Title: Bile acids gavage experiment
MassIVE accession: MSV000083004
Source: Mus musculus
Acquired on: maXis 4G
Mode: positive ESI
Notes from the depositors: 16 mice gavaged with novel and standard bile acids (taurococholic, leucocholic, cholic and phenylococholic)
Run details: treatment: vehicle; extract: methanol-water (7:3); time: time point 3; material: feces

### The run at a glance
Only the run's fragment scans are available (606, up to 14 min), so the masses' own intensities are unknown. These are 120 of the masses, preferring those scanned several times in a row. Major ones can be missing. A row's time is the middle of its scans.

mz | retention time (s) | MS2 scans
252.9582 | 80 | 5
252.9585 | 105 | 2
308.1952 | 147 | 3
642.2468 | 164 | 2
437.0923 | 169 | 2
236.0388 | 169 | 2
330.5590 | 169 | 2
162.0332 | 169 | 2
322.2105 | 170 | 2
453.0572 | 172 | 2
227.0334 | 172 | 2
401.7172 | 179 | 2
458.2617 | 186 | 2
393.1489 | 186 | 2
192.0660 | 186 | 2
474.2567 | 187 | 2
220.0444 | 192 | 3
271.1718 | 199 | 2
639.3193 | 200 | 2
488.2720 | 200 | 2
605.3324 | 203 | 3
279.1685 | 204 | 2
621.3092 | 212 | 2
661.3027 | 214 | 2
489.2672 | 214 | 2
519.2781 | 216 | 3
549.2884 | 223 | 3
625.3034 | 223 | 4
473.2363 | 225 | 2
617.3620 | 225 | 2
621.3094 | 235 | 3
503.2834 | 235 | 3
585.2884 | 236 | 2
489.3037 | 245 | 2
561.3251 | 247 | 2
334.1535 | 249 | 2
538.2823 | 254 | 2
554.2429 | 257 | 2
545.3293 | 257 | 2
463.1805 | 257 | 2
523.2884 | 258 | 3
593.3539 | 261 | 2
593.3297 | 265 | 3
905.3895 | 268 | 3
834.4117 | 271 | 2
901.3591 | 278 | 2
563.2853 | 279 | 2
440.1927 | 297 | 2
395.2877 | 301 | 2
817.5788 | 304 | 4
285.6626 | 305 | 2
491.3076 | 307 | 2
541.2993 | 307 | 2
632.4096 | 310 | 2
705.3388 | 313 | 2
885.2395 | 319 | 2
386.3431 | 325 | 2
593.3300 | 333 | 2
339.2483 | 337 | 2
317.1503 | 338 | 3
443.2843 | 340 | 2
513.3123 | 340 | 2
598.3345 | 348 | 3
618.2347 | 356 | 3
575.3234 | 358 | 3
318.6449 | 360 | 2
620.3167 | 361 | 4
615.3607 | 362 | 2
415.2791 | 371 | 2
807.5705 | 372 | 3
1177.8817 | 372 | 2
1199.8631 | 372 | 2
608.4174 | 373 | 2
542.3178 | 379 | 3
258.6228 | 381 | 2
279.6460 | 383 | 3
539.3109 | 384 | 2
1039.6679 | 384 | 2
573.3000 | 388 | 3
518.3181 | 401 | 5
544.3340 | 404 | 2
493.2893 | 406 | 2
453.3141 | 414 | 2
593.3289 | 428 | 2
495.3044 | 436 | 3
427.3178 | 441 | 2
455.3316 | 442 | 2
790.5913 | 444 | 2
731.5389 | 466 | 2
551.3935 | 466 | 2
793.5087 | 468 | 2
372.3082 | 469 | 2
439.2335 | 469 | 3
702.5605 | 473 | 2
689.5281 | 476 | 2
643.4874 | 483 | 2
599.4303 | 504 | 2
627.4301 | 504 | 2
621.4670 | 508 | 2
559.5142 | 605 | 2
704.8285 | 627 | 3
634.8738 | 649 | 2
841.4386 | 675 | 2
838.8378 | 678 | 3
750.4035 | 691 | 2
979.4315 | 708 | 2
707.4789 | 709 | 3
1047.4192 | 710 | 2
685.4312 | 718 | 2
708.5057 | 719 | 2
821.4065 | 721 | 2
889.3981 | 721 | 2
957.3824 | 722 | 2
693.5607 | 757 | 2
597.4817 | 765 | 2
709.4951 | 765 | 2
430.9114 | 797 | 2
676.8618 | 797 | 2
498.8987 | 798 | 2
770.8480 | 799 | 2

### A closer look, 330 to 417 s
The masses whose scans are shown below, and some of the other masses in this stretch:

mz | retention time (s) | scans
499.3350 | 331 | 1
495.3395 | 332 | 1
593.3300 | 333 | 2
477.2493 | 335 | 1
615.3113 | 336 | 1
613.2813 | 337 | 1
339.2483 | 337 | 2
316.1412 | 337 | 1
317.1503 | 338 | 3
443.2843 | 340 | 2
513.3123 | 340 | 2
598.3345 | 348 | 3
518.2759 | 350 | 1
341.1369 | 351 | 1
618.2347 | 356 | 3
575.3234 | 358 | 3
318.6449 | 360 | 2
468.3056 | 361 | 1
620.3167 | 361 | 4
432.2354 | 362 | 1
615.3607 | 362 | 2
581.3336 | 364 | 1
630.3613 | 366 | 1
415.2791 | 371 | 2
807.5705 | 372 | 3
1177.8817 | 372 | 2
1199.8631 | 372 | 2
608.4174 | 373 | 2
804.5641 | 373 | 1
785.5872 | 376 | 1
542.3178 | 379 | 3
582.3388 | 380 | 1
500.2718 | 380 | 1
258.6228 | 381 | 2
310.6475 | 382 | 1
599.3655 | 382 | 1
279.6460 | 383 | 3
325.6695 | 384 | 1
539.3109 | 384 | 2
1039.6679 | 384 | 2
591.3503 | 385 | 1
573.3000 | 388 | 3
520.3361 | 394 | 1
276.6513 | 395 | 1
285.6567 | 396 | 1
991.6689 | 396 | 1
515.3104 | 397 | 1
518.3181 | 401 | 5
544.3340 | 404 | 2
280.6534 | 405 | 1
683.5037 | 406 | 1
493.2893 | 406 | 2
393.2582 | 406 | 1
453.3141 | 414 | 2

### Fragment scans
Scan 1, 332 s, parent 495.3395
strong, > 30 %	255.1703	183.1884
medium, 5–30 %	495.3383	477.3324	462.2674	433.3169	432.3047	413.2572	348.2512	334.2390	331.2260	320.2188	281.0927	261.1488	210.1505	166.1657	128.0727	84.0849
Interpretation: Best ion formula, uncertain: C27H47N2O6+. Estimated probability 0.53.
Assigned peaks:
210.1505 = C12H20NO2+
255.1703 = C13H23N2O3+
261.1488 = C16H21O3+
331.2260 = C21H31O3+
334.2390 = C20H32NO3+
413.2572 = C25H35NO4+•
433.3169 = C26H43NO4+•
477.3324 = C27H45N2O5+ (loss of H2O)
495.3383 = C27H47N2O6+ (precursor)
Chance of each structure for C27H46N2O6 [M+H]+:
15% CC1(CO)C(OC(=O)NC2CCCCC2)CCC2(C)C(CC(=O)N3CCCC3CO)C(O)CCC12
85% not listed

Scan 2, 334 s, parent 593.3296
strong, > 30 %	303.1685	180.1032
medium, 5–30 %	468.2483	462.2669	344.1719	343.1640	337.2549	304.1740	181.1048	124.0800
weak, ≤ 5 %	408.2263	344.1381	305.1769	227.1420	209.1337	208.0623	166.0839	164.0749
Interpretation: Tentatively Urobilinogen, CCC1=C(C)C(Cc2[nH]c(Cc3[nH]c(CC4NC(=O)C(C)=C4CC)c(C)c3CCC(=O)O)c(CCC(=O)O)c2C)NC1=O (C33H44N4O6, [M+H]+). Estimated probability 0.62. Class: Tetrapyrroles and derivatives.
Assigned peaks:
180.1032 = C10H14NO2+
337.2549 = C24H33O+
468.2483 = C26H34N3O5+
Chance of each structure for C33H44N4O6 [M+H]+:
62% Urobilinogen, CCC1=C(C)C(Cc2[nH]c(Cc3[nH]c(CC4NC(=O)C(C)=C4CC)c(C)c3CCC(=O)O)c(CCC(=O)O)c2C)NC1=O
6% CCC1=C(C)C(Cc2[nH]c(Cc3[nH]c(CC4NC(=O)C(CC)=C4C)c(C)c3CCC(=O)O)c(CCC(=O)O)c2C)NC1=O
32% not listed

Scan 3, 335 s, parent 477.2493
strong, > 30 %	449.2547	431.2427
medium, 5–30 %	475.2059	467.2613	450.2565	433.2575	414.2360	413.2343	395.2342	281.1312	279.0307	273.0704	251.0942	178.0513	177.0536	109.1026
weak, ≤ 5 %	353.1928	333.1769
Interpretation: Mass differences fit CH2O2 + H2O to 413.2343. Small ions: 109.1026 C8H13+. Formula: undetermined. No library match.

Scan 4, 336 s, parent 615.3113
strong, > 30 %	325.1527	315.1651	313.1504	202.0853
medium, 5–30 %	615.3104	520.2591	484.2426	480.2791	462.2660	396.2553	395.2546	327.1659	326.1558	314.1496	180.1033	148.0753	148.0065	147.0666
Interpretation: Elutes with scan 2, and together they fit one molecule, C33H44N4O6, as [M+H]+ there and [M+Na]+ here. Tentatively Urobilinogen, CCC1=C(C)C(Cc2[nH]c(Cc3[nH]c(CC4NC(=O)C(C)=C4CC)c(C)c3CCC(=O)O)c(CCC(=O)O)c2C)NC1=O (C33H44N4O6, [M+Na]+). Estimated probability 0.53. Class: Tetrapyrroles and derivatives.
Assigned peaks:
148.0753 = C9H10NO+
180.1033 = C10H14NO2+
396.2553 = C25H34NO3+
462.2660 = C29H36NO4+
615.3104 = C33H44N4NaO6+ (precursor)
Chance of each structure for C33H44N4O6 [M+Na]+:
53% Urobilinogen, CCC1=C(C)C(Cc2[nH]c(Cc3[nH]c(CC4NC(=O)C(C)=C4CC)c(C)c3CCC(=O)O)c(CCC(=O)O)c2C)NC1=O
16% CCC1=C(C)C(Cc2[nH]c(Cc3[nH]c(CC4NC(=O)C(CC)=C4C)c(C)c3CCC(=O)O)c(CCC(=O)O)c2C)NC1=O
31% not listed

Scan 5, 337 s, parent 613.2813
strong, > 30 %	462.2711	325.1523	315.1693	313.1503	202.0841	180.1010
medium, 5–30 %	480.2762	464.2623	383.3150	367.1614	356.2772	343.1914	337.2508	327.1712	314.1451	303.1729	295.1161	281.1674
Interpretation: [M+NH4]+ of C26H45NO10S2; a weak lead is 3-Sulfocholyltaurine, CC(CCC(=O)NCCS(=O)(=O)O)C1CCC2C3C(O)CC4CC(OS(=O)(=O)O)CCC4(C)C3CC(O)C12C or something close to it. Estimated probability 0.52. Class: Steroids and steroid derivatives. A better scan would help confirm this.
Assigned peaks:
180.1010 = C10H14NO2+
327.1712 = C19H23N2O3+
343.1914 = C13H31N2O6S+
383.3150 = C23H43O4+
Chance of each structure for C26H45NO10S2 [M+NH4]+:
22% 3-Sulfocholyltaurine, CC(CCC(=O)NCCS(=O)(=O)O)C1CCC2C3C(O)CC4CC(OS(=O)(=O)O)CCC4(C)C3CC(O)C12C
11% CC(CCC(=O)NCCS(=O)(=O)O)C1CCC2C3C(OS(=O)(=O)O)CC4CC(O)CCC4(C)C3CC(O)C12C
67% not listed

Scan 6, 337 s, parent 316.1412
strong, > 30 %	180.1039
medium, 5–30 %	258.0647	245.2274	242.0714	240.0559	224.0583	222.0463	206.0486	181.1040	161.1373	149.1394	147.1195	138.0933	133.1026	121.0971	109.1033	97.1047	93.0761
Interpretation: Small ions: 149.1394 C5H17N4O+, 133.1026 C10H13+, 121.0971 C4H13N2O2+. Formula candidates: C12H22N5O3S+ 0.08. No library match.

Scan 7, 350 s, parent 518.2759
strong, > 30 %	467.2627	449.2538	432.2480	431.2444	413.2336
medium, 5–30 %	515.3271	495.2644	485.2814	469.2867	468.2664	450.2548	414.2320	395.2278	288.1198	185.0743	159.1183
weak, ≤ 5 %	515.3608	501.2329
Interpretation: Small ions: 159.1183 C12H15+. Formula candidates: C25H44NO8S+ 0.17. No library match.

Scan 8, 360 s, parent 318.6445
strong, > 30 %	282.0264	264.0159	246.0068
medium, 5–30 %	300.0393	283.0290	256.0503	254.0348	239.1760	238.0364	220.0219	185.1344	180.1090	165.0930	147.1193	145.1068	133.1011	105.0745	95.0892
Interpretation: Formula: undetermined. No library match.

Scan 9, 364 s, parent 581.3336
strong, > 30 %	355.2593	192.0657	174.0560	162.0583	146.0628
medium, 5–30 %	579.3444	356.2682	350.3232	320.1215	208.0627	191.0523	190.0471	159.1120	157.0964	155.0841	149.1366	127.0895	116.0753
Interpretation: Formula: undetermined. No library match.

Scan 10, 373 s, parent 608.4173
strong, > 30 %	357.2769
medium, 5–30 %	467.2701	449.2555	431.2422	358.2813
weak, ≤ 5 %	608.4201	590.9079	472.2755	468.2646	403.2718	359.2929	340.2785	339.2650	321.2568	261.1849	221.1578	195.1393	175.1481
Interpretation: Formula candidates: C31H64NO6P2+ 0.18. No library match.

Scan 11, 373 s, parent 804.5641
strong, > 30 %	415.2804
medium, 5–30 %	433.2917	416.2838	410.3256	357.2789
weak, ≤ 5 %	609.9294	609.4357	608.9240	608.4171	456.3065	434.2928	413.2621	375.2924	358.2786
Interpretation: Best ion formula, uncertain: C39H82NO15+. The call may need more than this one scan.

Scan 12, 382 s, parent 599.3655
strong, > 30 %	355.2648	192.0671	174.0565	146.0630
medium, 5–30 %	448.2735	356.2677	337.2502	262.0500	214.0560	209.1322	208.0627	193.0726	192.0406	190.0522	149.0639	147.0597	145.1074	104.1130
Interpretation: Likely formula C34H47NO7 ([M+NH4]+, ion C34H51N2O7+). Estimated probability 0.91. Class: Steroids and steroid derivatives. A better scan would help confirm this.
Assigned peaks:
174.0565 = C10H8NO2+
192.0671 = C10H10NO3+
209.1322 = C16H17+
337.2502 = C19H33N2O3+
355.2648 = C24H35O2+
Chance of each structure for C34H47NO7 [M+NH4]+:
13% CC(CCC(=O)O)C1CCC2C3C(O)CC4CC(OC(=O)CC5C(=O)Nc6ccccc65)CCC4(C)C3CC(O)C12C (in silico)
87% not listed

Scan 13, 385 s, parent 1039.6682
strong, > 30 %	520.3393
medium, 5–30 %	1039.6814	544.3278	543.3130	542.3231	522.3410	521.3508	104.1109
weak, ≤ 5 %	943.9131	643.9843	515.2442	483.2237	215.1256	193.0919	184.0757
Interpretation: Best ion formula, uncertain: C52H101N2O14P2+. Some main peaks are unassigned, so the spectrum may be mixed.

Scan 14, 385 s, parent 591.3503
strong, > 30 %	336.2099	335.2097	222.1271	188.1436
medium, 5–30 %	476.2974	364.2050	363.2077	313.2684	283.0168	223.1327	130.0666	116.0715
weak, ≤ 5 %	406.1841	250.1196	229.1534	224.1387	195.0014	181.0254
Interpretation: Best ion formula, uncertain: C34H47N4O5+. Estimated probability 0.63.
Assigned peaks:
116.0715 = C5H10NO2+
181.0254 = C7H5N2O4+
188.1436 = C13H18N+
222.1271 = C16H16N+
229.1534 = C11H21N2O3+
250.1196 = C12H16N3O3+
363.2077 = C23H27N2O2+
364.2050 = C22H26N3O2+

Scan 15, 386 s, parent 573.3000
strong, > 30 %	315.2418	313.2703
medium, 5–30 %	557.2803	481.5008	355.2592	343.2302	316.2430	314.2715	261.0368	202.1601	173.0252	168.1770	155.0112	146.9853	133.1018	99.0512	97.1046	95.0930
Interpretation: Best ion formula, uncertain: C25H50O12P+. A better scan would help confirm this. Some main peaks are unassigned, so the spectrum may be mixed.

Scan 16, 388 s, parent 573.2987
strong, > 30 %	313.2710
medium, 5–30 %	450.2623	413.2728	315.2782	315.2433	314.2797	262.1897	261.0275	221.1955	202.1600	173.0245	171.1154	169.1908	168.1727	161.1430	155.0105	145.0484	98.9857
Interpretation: Best ion formula, uncertain: C25H50O12P+. A better scan would help confirm this.

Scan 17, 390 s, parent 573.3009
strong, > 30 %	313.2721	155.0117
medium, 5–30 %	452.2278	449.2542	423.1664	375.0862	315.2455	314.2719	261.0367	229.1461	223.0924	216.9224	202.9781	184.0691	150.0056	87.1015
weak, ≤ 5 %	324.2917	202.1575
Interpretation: Likely the lipid LPI 16:0 (C25H49O12P, [M+H]+). Estimated probability 0.74.
Assigned peaks:
155.0117 = C3H8O5P+
261.0367 = C6H14O9P+
313.2721 = C19H37O3+
423.1664 = C14H32O12P+
449.2542 = C18H42O10P+

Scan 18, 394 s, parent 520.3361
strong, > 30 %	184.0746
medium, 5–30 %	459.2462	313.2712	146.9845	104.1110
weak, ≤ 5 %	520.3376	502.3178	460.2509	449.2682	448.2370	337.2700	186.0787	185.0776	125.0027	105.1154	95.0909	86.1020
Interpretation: Likely formula C26H50NO7P ([M+H]+, ion C26H51NO7P+). Estimated probability 0.78. Class: Glycerophospholipids. A better scan would help confirm this.
Assigned peaks:
146.9845 = C4H4O4P+
520.3376 = C26H51NO7P+ (precursor)

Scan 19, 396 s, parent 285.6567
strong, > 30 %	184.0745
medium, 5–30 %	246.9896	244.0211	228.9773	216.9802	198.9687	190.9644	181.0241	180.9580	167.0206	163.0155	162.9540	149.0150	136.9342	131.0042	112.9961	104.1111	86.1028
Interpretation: Reads as inorganic or metal-containing ion. A better scan would help confirm this. Estimated probability 0.73.

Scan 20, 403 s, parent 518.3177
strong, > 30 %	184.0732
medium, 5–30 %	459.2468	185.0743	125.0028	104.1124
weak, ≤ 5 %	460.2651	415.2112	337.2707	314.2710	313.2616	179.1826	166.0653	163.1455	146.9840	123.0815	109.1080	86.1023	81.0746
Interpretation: Ion formula C24H50NNaO7P+; adduct and structure open. Estimated probability 0.98. Class: Glycerophospholipids. A better scan would help confirm this.
Assigned peaks:
146.9840 = C4H4O4P+
459.2468 = C21H41NaO7P+ (loss of C3H9N)

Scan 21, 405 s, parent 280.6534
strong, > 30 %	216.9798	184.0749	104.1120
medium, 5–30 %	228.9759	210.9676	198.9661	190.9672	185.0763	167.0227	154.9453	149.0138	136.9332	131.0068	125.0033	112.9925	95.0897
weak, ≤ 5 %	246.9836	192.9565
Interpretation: Reads as inorganic or metal-containing ion. A better scan would help confirm this. Estimated probability 0.73.

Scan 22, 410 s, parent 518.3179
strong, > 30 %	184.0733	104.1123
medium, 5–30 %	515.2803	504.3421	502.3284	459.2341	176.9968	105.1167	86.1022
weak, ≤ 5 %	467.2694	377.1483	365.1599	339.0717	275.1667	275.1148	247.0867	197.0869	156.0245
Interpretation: Ion formula C24H50NNaO7P+; adduct and structure open. Estimated probability 0.96. Class: Glycerophospholipids. A better scan would help confirm this.

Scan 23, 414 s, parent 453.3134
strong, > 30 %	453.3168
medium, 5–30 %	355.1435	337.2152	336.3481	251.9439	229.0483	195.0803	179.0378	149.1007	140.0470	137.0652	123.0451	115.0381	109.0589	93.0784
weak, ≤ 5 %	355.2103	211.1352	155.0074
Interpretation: Best ion formula, uncertain: C24H46NaO6+. A better scan would help confirm this.

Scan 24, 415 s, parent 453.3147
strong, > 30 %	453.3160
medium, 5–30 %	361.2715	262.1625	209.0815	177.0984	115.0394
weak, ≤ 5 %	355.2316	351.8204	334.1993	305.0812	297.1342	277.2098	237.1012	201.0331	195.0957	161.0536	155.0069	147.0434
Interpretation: Best ion formula, uncertain: C24H46NaO6+. A better scan would help confirm this.

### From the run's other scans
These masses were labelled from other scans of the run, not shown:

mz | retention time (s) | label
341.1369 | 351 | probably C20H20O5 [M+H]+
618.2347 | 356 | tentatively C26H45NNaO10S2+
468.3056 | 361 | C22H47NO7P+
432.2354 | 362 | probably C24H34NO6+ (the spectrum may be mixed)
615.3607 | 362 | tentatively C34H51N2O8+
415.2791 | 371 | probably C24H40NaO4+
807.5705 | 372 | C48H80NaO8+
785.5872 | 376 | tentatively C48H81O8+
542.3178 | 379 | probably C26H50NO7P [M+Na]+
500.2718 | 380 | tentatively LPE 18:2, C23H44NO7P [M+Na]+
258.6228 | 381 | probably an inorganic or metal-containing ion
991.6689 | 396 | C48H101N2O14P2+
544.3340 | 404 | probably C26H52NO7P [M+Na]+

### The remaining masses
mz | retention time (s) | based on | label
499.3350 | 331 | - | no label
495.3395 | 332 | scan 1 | tentatively C27H47N2O6+
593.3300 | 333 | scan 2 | tentatively Urobilinogen, C33H44N4O6 [M+H]+
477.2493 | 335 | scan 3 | no label
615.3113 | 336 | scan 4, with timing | probably [M+Na]+ of the molecule that gives 593.3300 (tentatively Urobilinogen)
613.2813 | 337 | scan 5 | tentatively 3-Sulfocholyltaurine or an isomer, C26H45NO10S2 [M+NH4]+
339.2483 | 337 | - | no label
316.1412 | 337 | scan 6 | no label
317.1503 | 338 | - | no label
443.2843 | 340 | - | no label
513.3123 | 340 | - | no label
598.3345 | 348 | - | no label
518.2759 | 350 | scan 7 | no label
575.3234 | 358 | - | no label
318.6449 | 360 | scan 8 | no label
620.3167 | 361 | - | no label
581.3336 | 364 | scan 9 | no label
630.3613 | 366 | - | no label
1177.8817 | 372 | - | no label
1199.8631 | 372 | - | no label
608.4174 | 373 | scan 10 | no label
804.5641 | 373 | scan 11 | tentatively C39H82NO15+
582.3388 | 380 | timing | probably [M+H]+ of the molecule that gives 599.3655 (C34H47NO7)
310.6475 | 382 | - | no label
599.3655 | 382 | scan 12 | probably C34H47NO7 [M+NH4]+
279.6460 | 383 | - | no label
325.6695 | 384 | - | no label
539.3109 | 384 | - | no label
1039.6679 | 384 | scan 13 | tentatively C52H101N2O14P2+ (the spectrum may be mixed)
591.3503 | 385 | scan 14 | tentatively C34H47N4O5+
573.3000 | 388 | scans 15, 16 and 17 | likely LPI 16:0, C25H49O12P [M+H]+
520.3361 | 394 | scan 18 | probably C26H50NO7P [M+H]+
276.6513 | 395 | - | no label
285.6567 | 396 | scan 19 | probably an inorganic or metal-containing ion
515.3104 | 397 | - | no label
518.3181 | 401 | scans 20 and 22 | probably C24H50NNaO7P+
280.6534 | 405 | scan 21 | probably an inorganic or metal-containing ion
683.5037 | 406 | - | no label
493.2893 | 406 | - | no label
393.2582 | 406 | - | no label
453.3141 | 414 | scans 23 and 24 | tentatively C24H46NaO6+

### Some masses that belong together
- At 333 s, 2 masses probably come from one molecule, tentatively Urobilinogen (C33H44N4O6): 593.3300 [M+H]+ and 615.3113 [M+Na]+.
- At 382 s, 2 masses probably come from one molecule, C34H47NO7: 599.3655 [M+NH4]+ and 582.3388 [M+H]+.